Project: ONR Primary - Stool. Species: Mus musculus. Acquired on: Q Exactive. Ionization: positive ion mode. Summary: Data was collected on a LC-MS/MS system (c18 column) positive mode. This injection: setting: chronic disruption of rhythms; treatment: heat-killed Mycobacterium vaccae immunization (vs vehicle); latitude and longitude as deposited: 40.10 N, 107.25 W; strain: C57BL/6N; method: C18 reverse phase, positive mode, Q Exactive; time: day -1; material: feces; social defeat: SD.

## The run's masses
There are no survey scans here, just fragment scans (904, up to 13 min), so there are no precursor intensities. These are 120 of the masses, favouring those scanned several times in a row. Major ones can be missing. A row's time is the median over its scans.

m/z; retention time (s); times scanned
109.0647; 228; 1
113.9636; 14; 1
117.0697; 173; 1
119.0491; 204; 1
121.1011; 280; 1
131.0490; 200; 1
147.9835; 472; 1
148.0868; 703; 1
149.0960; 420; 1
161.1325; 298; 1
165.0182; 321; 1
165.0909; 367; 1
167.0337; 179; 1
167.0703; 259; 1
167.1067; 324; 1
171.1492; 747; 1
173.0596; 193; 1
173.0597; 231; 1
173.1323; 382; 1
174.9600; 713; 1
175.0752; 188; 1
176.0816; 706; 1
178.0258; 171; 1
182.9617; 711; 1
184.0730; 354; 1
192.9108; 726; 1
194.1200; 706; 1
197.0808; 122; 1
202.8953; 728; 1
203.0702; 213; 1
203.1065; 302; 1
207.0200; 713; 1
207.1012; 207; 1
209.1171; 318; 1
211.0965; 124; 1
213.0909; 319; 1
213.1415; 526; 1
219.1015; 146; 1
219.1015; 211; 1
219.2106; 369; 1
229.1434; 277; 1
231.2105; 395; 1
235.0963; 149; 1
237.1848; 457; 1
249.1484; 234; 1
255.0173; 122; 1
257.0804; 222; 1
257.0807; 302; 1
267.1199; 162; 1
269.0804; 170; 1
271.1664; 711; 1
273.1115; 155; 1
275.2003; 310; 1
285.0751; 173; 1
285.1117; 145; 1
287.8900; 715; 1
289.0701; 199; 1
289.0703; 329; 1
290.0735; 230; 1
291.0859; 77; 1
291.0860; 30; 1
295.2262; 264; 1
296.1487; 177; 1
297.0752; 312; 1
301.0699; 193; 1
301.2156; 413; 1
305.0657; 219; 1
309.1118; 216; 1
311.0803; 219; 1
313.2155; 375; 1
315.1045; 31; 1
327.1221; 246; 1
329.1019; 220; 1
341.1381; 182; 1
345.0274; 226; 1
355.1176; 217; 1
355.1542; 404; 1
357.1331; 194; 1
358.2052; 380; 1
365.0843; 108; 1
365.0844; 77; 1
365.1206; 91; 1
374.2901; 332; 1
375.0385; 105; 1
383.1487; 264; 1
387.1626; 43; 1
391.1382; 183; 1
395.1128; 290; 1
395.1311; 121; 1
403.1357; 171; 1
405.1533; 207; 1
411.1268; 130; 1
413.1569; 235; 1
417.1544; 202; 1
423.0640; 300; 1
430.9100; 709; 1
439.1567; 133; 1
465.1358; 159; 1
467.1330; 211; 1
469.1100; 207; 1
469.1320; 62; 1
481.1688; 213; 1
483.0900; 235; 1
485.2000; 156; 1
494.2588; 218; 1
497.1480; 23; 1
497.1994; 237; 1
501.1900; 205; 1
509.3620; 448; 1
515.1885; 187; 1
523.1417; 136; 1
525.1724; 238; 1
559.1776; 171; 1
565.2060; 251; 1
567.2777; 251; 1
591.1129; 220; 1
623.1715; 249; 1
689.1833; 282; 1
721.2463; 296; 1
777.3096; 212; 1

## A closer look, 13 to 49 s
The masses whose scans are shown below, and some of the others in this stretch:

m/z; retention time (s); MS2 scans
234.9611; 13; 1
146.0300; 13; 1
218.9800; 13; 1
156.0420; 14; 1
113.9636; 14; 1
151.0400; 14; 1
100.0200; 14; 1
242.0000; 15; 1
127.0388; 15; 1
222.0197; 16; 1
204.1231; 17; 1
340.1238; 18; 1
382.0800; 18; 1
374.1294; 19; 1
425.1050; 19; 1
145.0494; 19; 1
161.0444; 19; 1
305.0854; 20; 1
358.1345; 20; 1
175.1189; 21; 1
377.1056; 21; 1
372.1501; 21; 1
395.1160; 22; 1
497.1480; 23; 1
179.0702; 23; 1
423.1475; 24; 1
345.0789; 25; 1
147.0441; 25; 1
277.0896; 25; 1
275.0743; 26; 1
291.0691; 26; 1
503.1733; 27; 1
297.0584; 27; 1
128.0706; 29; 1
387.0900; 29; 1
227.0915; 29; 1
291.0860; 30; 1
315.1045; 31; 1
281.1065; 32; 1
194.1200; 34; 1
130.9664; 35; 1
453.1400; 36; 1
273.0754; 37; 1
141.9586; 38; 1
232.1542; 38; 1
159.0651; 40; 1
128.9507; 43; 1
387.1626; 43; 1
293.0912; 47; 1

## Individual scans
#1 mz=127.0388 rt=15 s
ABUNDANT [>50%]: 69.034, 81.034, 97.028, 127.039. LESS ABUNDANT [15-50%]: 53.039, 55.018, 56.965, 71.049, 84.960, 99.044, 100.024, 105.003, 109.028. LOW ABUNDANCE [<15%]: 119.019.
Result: The ion is C6H7O3+.
Annotated peaks:
- m/z 53.039 C4H5+ (C2H2O3 lost)
- m/z 55.018 C3H3O+ (C3H4O2 lost)
- m/z 69.034 C4H5O+ (C2H2O2 lost)
- m/z 71.049 C4H7O+ (C2O2 lost)
- m/z 81.034 C5H5O+ (CH2O2 lost)
- m/z 97.028 C5H5O2+ (CH2O lost)
- m/z 99.044 C5H7O2+ (CO lost)
- m/z 109.028 C6H5O2+ (H2O lost)
- m/z 127.039 C6H7O3+ precursor

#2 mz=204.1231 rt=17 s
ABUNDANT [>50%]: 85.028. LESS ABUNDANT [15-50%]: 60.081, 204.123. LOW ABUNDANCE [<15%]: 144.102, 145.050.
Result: The ion is C9H18NO4+. Class: Carboxylic acids and derivatives.
Annotated peaks:
- m/z 60.081 C3H10N+
- m/z 85.028 C4H5O2+
- m/z 145.050 C6H9O4+ (C3H9N lost)
- m/z 204.123 C9H18NO4+ precursor

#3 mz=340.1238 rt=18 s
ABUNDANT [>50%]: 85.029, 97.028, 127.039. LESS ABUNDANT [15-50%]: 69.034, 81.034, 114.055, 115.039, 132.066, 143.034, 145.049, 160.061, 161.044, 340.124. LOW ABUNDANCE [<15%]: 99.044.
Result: The ion is C12H22NO10+.
Annotated peaks:
- m/z 69.034 C4H5O+
- m/z 81.034 C5H5O+
- m/z 85.029 C4H5O2+
- m/z 97.028 C5H5O2+
- m/z 99.044 C5H7O2+
- m/z 114.055 C5H8NO2+
- m/z 115.039 C5H7O3+
- m/z 127.039 C6H7O3+
- m/z 132.066 C5H10NO3+
- m/z 143.034 C6H7O4+
- m/z 145.049 C6H9O4+
- m/z 160.061 C6H10NO4+
- m/z 161.044 C6H9O5+
- m/z 340.124 C12H22NO10+ precursor

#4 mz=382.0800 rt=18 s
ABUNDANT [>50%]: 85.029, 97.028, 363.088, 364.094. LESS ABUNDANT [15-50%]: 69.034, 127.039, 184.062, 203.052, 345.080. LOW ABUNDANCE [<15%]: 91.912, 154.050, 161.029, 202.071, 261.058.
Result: Low-mass fragments fit 154.050 C7H8NO3+, 127.039 C6H7O3+, 97.028 C5H5O2+, 85.029 C4H5O2+, 69.034 C4H5O+.

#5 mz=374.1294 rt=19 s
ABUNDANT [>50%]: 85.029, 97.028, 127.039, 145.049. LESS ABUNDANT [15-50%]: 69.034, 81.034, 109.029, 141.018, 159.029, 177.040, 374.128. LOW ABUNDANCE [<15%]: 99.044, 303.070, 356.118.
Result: Ion C12H24NO12+, likely [M+NH4]+ of C12H20O12; structure open.
Annotated peaks:
- m/z 69.034 C4H5O+
- m/z 81.034 C5H5O+
- m/z 85.029 C4H5O2+
- m/z 97.028 C5H5O2+
- m/z 99.044 C5H7O2+
- m/z 109.029 C6H5O2+
- m/z 127.039 C6H7O3+
- m/z 141.018 C6H5O4+
- m/z 145.049 C6H9O4+
- m/z 159.029 C6H7O5+
- m/z 177.040 C6H9O6+
- m/z 303.070 C12H15O9+
- m/z 356.118 C12H22NO11+ (H2O lost)
- m/z 374.128 C12H24NO12+ precursor
Possible structures for C12H20O12 [M+NH4]+ (probability):
- Glca-gal, O=C(O)C1OC(OC2C(O)C(O)OC(CO)C2O)C(O)C(O)C1O (6%)
- 4-O-Glucopyranuronosyl-galactose, O=C(O)C1OC(OC2C(CO)OC(O)C(O)C2O)C(O)C(O)C1O (4%)
- other (90%)

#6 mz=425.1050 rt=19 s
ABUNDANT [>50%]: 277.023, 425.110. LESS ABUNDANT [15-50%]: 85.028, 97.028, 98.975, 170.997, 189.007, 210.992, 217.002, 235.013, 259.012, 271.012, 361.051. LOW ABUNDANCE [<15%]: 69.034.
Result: Low-mass fragments fit 97.028 C5H5O2+, 85.028 C4H5O2+, 69.034 C4H5O+.

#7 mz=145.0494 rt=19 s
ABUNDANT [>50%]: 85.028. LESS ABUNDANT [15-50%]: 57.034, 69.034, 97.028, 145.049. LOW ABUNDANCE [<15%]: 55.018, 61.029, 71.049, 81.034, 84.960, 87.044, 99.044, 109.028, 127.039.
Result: The ion is C6H9O4+.
Annotated peaks:
- m/z 55.018 C3H3O+ (C3H6O3 lost)
- m/z 57.034 C3H5O+ (C3H4O3 lost)
- m/z 61.029 C2H5O2+ (C4H4O2 lost)
- m/z 69.034 C4H5O+ (C2H4O3 lost)
- m/z 71.049 C4H7O+ (C2H2O3 lost)
- m/z 81.034 C5H5O+ (CH2O2 + H2O lost)
- m/z 85.028 C4H5O2+ (C2H4O2 lost)
- m/z 87.044 C4H7O2+ (C2H2O2 lost)
- m/z 97.028 C5H5O2+ (CH4O2 lost)
- m/z 99.044 C5H7O2+ (CH2O2 lost)
- m/z 109.028 C6H5O2+ (2 H2O lost)
- m/z 127.039 C6H7O3+ (H2O lost)
- m/z 145.049 C6H9O4+ precursor

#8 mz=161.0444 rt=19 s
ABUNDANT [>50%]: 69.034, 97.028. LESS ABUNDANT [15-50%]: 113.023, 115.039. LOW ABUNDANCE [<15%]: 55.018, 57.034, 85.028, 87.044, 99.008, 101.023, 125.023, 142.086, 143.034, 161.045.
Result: The ion is C6H9O5+.
Annotated peaks:
- m/z 55.018 C3H3O+
- m/z 57.034 C3H5O+
- m/z 69.034 C4H5O+ (C2H4O4 lost)
- m/z 85.028 C4H5O2+ (C2H4O3 lost)
- m/z 87.044 C4H7O2+ (C2H2O3 lost)
- m/z 97.028 C5H5O2+ (CH2O2 + H2O lost)
- m/z 99.008 C4H3O3+ (C2H6O2 lost)
- m/z 101.023 C4H5O3+ (C2H4O2 lost)
- m/z 113.023 C5H5O3+ (CH4O2 lost)
- m/z 115.039 C5H7O3+ (CH2O2 lost)
- m/z 125.023 C6H5O3+ (2 H2O lost)
- m/z 143.034 C6H7O4+ (H2O lost)
- m/z 161.045 C6H9O5+ precursor

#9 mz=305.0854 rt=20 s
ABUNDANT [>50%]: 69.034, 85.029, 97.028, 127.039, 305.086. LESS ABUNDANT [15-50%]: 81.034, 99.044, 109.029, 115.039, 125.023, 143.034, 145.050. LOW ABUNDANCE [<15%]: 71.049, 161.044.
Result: Tentative composition C12H17O9+.
Annotated peaks:
- m/z 69.034 C4H5O+
- m/z 71.049 C4H7O+
- m/z 81.034 C5H5O+
- m/z 85.029 C4H5O2+
- m/z 97.028 C5H5O2+
- m/z 99.044 C5H7O2+
- m/z 109.029 C6H5O2+
- m/z 115.039 C5H7O3+
- m/z 125.023 C6H5O3+
- m/z 127.039 C6H7O3+
- m/z 143.034 C6H7O4+
- m/z 145.050 C6H9O4+
- m/z 161.044 C6H9O5+
- m/z 305.086 C12H17O9+ precursor

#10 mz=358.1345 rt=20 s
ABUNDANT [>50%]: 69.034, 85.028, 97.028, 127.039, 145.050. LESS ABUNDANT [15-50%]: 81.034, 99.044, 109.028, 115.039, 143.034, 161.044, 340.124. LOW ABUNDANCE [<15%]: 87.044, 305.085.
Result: The ion is C12H24NO11+.
Annotated peaks:
- m/z 69.034 C4H5O+
- m/z 81.034 C5H5O+
- m/z 85.028 C4H5O2+
- m/z 87.044 C4H7O2+
- m/z 97.028 C5H5O2+
- m/z 99.044 C5H7O2+
- m/z 109.028 C6H5O2+
- m/z 115.039 C5H7O3+
- m/z 127.039 C6H7O3+
- m/z 143.034 C6H7O4+
- m/z 145.050 C6H9O4+
- m/z 161.044 C6H9O5+
- m/z 340.124 C12H22NO10+ (H2O lost)

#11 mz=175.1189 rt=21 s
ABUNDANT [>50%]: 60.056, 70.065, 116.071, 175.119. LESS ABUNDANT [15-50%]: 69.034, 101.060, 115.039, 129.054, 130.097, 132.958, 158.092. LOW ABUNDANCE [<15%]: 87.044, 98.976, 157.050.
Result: [M+H]+ of C6H14N4O2; best candidate, uncertain: Arginine, NC(N)=NCCCC(N)C(=O)O.
Annotated peaks:
- m/z 69.034 C4H5O+
- m/z 70.065 C4H8N+
- m/z 87.044 C4H7O2+ (C2H8N4 lost)
- m/z 116.071 C5H10NO2+ (CH5N3 lost)
- m/z 130.097 C5H12N3O+ (CH3NO lost)
- m/z 158.092 C6H12N3O2+ (NH3 lost)
- m/z 175.119 C6H15N4O2+ precursor
Possible structures for C6H14N4O2 [M+H]+ (probability):
- Arginine, NC(N)=NCCCC(N)C(=O)O (56%)
- other (44%)

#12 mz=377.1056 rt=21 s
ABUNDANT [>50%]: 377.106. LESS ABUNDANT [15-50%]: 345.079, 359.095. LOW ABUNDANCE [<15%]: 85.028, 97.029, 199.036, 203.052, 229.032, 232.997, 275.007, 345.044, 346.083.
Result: Ion C13H22NaO11+, likely [M+Na]+ of C13H22O11; structure open. Another ion of the same compound would help confirm this.
Annotated peaks:
- m/z 85.028 C4H5O2+
- m/z 97.029 C5H5O2+
- m/z 229.032 C7H10NaO7+
- m/z 345.079 C12H18NaO10+ (CH4O lost)
- m/z 359.095 C13H20NaO10+ (H2O lost)
- m/z 377.106 C13H22NaO11+ precursor

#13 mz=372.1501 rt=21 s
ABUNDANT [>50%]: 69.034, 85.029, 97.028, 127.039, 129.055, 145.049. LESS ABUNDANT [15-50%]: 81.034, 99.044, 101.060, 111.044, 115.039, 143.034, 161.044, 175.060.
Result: Elutes with scan 12, and together they fit one molecule, C13H22O11, as [M+Na]+ there and [M+NH4]+ here. The ion is then C13H26NO11+.
Annotated peaks:
- m/z 69.034 C4H5O+
- m/z 81.034 C5H5O+
- m/z 85.029 C4H5O2+
- m/z 97.028 C5H5O2+
- m/z 99.044 C5H7O2+
- m/z 101.060 C5H9O2+
- m/z 111.044 C6H7O2+
- m/z 115.039 C5H7O3+
- m/z 127.039 C6H7O3+
- m/z 129.055 C6H9O3+
- m/z 143.034 C6H7O4+
- m/z 145.049 C6H9O4+
- m/z 161.044 C6H9O5+
- m/z 175.060 C7H11O5+

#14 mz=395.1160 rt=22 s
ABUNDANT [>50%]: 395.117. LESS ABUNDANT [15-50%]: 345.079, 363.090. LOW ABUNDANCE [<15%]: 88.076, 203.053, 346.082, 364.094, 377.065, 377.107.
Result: Mass differences fit CH4O to 363.090. Low-mass fragments fit 88.076 C4H10NO+.

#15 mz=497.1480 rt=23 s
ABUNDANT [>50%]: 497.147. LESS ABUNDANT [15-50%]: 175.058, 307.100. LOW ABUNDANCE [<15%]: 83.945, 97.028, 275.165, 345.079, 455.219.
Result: Tentative composition C17H30NaO15+.
Annotated peaks:
- m/z 97.028 C5H5O2+
- m/z 175.058 C5H12NaO5+
- m/z 307.100 C10H20NaO9+
- m/z 345.079 C12H18NaO10+
- m/z 497.147 C17H30NaO15+ precursor

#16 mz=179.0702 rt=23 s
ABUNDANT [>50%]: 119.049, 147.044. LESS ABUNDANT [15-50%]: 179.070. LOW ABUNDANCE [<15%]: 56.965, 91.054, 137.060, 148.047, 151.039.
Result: [M+H]+ of C10H10O3; best candidate, uncertain: Methyl 4-hydroxycinnamate, COC(=O)C=Cc1ccc(O)cc1. Class: Cinnamic acids and derivatives.
Annotated peaks:
- m/z 91.054 C7H7+ (C3H4O3 lost)
- m/z 119.049 C8H7O+ (C2H4O2 lost)
- m/z 137.060 C8H9O2+ (C2H2O lost)
- m/z 147.044 C9H7O2+ (CH4O lost)
- m/z 179.070 C10H11O3+ precursor
Possible structures for C10H10O3 [M+H]+ (probability):
- Methyl 4-hydroxycinnamate, COC(=O)C=Cc1ccc(O)cc1 (65%)
- methyl (2E)-3-(3-hydroxyphenyl)acrylate, COC(=O)C=Cc1cccc(O)c1 (4%)
- other (31%)

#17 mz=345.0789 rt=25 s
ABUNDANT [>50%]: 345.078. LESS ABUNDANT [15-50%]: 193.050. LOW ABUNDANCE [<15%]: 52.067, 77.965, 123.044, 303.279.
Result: Low-mass fragments fit 123.044 C7H7O2+. Tentative formulas, best first: C12H18NaO10+, score 0.46; C18H17O5S+, score 0.19.

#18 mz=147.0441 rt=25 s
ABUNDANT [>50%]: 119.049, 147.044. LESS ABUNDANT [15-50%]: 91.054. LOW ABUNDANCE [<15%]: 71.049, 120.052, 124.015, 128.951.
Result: The ion is C9H7O2+. May be an in-source fragment.
Annotated peaks:
- m/z 91.054 C7H7+ (C2O2 lost)
- m/z 119.049 C8H7O+ (CO lost)
- m/z 147.044 C9H7O2+ precursor

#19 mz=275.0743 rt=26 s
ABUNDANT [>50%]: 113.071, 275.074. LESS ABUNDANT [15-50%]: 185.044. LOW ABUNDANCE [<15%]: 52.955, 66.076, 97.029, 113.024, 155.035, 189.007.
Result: Low-mass fragments fit 113.071 C5H9N2O+, 97.029 C5H5O2+.

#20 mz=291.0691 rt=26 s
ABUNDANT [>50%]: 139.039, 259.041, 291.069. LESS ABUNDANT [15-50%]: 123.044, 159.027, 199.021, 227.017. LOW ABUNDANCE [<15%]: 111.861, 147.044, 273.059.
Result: Mass differences fit H2O to 273.059, C5H8O4 to 159.027. Low-mass fragments fit 139.039 C7H7O3+, 123.044 C7H7O2+.

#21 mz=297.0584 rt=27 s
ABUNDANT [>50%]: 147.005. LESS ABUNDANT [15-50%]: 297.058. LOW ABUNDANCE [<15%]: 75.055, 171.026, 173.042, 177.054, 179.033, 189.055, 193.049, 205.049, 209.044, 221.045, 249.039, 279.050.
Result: Low-mass fragments fit 75.055 C2H7N2O+. Tentative formulas, best first: C11H14NaO8+, score 0.26.

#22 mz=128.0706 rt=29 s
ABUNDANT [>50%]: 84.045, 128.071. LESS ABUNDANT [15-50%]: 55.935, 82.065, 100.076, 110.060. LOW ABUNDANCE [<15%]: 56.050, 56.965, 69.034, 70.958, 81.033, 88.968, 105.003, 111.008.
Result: The ion is C6H10NO2+.
Annotated peaks:
- m/z 56.050 C3H6N+ (C3H4O2 lost)
- m/z 69.034 C4H5O+ (C2H5NO lost)
- m/z 81.033 C5H5O+ (CH5NO lost)
- m/z 82.065 C5H8N+ (CH2O2 lost)
- m/z 84.045 C4H6NO+ (C2H4O lost)
- m/z 100.076 C5H10NO+ (CO lost)
- m/z 110.060 C6H8NO+ (H2O lost)
- m/z 128.071 C6H10NO2+ precursor

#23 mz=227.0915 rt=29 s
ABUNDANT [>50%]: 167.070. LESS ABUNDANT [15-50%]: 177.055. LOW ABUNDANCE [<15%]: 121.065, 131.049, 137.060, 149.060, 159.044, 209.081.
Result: Ion C11H15O5+, likely [M+H]+ of C11H14O5; structure open.
Annotated peaks:
- m/z 121.065 C8H9O+
- m/z 131.049 C9H7O+
- m/z 137.060 C8H9O2+ (C3H6O3 lost)
- m/z 149.060 C9H9O2+ (C2H6O3 lost)
- m/z 167.070 C9H11O3+ (C2H4O2 lost)
- m/z 177.055 C10H9O3+
- m/z 209.081 C11H13O4+ (H2O lost)

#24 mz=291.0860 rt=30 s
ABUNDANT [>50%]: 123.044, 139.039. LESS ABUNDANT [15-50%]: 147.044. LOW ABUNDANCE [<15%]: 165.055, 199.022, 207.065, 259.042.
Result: epicatechin, C15H14O6, [M+H]+, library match (level 2). SMILES Oc1cc(O)c2c(c1)OC(c1ccc(O)c(O)c1)C(O)C2 The spectrum does not separate it from 3`,4,4`,5,7-Pentahydroxyflavan (Oc1cc(O)c2c(c1)OC(c1ccc(O)c(O)c1)CC2O).
Annotated peaks:
- m/z 123.044 C7H7O2+
- m/z 139.039 C7H7O3+
- m/z 147.044 C9H7O2+
- m/z 165.055 C9H9O3+
- m/z 207.065 C11H11O4+ (C4H4O2 lost)

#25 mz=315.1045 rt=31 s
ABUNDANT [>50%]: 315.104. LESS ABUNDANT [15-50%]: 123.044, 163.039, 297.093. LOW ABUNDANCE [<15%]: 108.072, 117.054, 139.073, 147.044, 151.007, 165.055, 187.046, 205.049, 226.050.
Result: Tentative composition C12H20NaO8+.
Annotated peaks:
- m/z 117.054 C5H9O3+
- m/z 123.044 C7H7O2+
- m/z 139.073 C6H12NaO2+
- m/z 147.044 C9H7O2+
- m/z 163.039 C9H7O3+
- m/z 165.055 C9H9O3+
- m/z 205.049 C11H9O4+
- m/z 315.104 C12H20NaO8+ precursor

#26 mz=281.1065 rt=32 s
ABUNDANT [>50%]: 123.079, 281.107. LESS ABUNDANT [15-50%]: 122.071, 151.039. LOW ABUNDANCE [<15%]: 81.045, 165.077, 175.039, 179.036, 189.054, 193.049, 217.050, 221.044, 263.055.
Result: Low-mass fragments fit 122.071 C6H8N3+. Tentative formulas, best first: C12H17N4O2S+, score 0.21.

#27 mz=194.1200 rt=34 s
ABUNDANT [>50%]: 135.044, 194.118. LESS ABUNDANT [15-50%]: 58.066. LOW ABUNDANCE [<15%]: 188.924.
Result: Ion C11H16NO2+, likely [M+H]+ of C11H15NO2; structure open.
Annotated peaks:
- m/z 58.066 C3H8N+
- m/z 135.044 C8H7O2+ (C3H9N lost)
- m/z 194.118 C11H16NO2+ precursor
Possible structures for C11H15NO2 [M+H]+ (probability):
- Butyl 4-aminobenzoate, CCCCOC(=O)c1ccc(N)cc1 (30%)
- pentyl pyridine-4-carboxylate, CCCCCOC(=O)c1ccncc1 (7%)
- other (63%)

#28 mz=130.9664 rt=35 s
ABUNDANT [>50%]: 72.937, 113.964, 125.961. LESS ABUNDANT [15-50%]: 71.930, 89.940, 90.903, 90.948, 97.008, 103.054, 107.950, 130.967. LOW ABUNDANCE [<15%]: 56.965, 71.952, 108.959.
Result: Likely inorganic or metal-containing ion.

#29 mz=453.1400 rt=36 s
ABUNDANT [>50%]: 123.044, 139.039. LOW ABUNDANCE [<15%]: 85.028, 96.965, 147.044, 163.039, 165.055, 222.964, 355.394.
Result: [M+H]+ of C21H24O11; a weak lead is Catechin 7-O-glucopyranoside, OCC1OC(Oc2cc(O)c3c(c2)OC(c2ccc(O)c(O)c2)C(O)C3)C(O)C(O)C1O or something close to it. Class: Flavonoids.
Annotated peaks:
- m/z 85.028 C4H5O2+
- m/z 123.044 C7H7O2+
- m/z 139.039 C7H7O3+
- m/z 147.044 C9H7O2+
- m/z 163.039 C9H7O3+
- m/z 165.055 C9H9O3+
Possible structures for C21H24O11 [M+H]+ (probability):
- Catechin 7-O-glucopyranoside, OCC1OC(Oc2cc(O)c3c(c2)OC(c2ccc(O)c(O)c2)C(O)C3)C(O)C(O)C1O (30%)
- Catechin-5-O-glucoside, OCC1OC(Oc2cc(O)cc3c2CC(O)C(c2ccc(O)c(O)c2)O3)C(O)C(O)C1O (17%)
- Catechin 4'-O-glucopyranoside, OCC1OC(Oc2ccc(C3Oc4cc(O)cc(O)c4CC3O)cc2O)C(O)C(O)C1O (7%)
- Catechin 3'-glucoside, OCC1OC(Oc2cc(C3Oc4cc(O)cc(O)c4CC3O)ccc2O)C(O)C(O)C1O (5%)
- other (41%)

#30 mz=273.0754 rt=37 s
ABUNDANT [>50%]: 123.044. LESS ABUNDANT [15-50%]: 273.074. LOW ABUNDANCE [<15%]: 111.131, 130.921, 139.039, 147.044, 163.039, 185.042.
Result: Ion C15H13O5+, likely [M+H]+ of C15H12O5; structure open.
Annotated peaks:
- m/z 123.044 C7H7O2+
- m/z 163.039 C9H7O3+
- m/z 273.074 C15H13O5+ precursor
Possible structures (probability):
- 3,4,9-Trihydroxypterocarpan, Oc1ccc2c(c1)OC1c3ccc(O)c(O)c3OCC21 as [M+H]+ (8%)
- Robinetinidol, Oc1ccc2c(c1)OC(c1cc(O)c(O)c(O)c1)C(O)C2 as [M+H-H2O]+ (3%)
- other (89%)

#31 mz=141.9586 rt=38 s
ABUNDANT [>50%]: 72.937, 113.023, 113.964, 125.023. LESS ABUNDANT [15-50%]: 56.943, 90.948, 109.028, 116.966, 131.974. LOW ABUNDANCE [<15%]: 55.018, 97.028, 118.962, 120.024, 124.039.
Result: Likely iron adduct ion: FeC3H4NO2+.

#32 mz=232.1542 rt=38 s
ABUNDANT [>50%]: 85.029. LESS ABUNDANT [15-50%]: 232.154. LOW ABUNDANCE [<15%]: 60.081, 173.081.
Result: CAR 4:0, C11H22NO4, [M]+ (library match). Branching and the place of the chain on the backbone are not determined. Belongs to acylcarnitine.
Annotated peaks:
- m/z 60.081 C3H10N+
- m/z 85.029 C4H5O2+
- m/z 173.081 C8H13O4+ (C3H9N lost)
- m/z 232.154 C11H22NO4+ precursor

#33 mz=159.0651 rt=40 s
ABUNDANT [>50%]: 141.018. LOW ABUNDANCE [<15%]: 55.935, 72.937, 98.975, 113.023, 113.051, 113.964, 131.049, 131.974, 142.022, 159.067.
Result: Mass differences fit C2H6O to 113.023. Low-mass fragments fit 113.023 C5H5O3+.

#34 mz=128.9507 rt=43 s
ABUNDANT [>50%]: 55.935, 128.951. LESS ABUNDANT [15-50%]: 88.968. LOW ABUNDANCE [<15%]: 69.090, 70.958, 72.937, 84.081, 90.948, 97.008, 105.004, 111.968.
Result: Likely inorganic or metal-containing ion.

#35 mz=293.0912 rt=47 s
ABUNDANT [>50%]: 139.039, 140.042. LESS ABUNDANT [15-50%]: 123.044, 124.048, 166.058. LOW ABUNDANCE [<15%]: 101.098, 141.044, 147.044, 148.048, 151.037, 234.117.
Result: Low-mass fragments fit 139.039 C7H7O3+, 123.044 C7H7O2+. Tentative formulas, best first: C9H17N4O5S+, score 0.10.

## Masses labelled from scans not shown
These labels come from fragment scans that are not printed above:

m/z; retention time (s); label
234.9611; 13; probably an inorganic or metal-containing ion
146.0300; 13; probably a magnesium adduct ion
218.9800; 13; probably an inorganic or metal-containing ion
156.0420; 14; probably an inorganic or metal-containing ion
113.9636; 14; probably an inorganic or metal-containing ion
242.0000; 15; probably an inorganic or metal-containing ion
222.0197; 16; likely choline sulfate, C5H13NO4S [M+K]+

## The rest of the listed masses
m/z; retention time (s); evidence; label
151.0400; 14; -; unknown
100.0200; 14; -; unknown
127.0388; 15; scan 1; C6H7O3+
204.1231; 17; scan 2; C9H18NO4+
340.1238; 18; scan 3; C12H22NO10+
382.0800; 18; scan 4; unknown
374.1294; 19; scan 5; probably C12H20O12 [M+NH4]+
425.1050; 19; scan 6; unknown
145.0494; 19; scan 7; C6H9O4+
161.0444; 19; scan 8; C6H9O5+
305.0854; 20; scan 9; tentatively C12H17O9+
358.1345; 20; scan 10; C12H24NO11+
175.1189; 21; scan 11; tentatively Arginine, C6H14N4O2 [M+H]+
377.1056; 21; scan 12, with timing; probably [M+Na]+ of the molecule that gives 372.1501 (C13H22O11)
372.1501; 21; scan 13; probably C13H22O11 [M+NH4]+
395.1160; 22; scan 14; unknown
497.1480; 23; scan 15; tentatively C17H30NaO15+
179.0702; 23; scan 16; tentatively Methyl 4-hydroxycinnamate, C10H10O3 [M+H]+
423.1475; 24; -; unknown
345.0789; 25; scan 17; unknown
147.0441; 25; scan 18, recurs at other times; C9H7O2+ (perhaps background, or a peak's tail)
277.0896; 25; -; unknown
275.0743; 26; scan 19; unknown
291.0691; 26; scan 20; unknown
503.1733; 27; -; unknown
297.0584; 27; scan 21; unknown
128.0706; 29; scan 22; C6H10NO2+
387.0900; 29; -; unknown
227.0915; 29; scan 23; probably C11H14O5 [M+H]+
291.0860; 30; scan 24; putatively epicatechin or an isomer, C15H14O6 [M+H]+
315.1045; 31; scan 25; tentatively C12H20NaO8+
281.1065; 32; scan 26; unknown
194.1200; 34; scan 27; probably C11H15NO2 [M+H]+
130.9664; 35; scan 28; probably an inorganic or metal-containing ion
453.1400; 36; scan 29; tentatively Catechin 7-O-glucopyranoside or an isomer, C21H24O11 [M+H]+
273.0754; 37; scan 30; probably C15H12O5 [M+H]+
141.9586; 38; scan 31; probably an iron adduct ion
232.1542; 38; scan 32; putatively CAR 4:0, C11H22NO4 [M]+
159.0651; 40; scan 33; unknown
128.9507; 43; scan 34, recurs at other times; probably an inorganic or metal-containing ion (perhaps background, or a peak's tail)
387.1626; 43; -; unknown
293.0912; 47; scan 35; unknown

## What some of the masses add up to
- At 21 s, 2 masses probably come from one molecule, C13H22O11: 372.1501 [M+NH4]+ and 377.1056 [M+Na]+.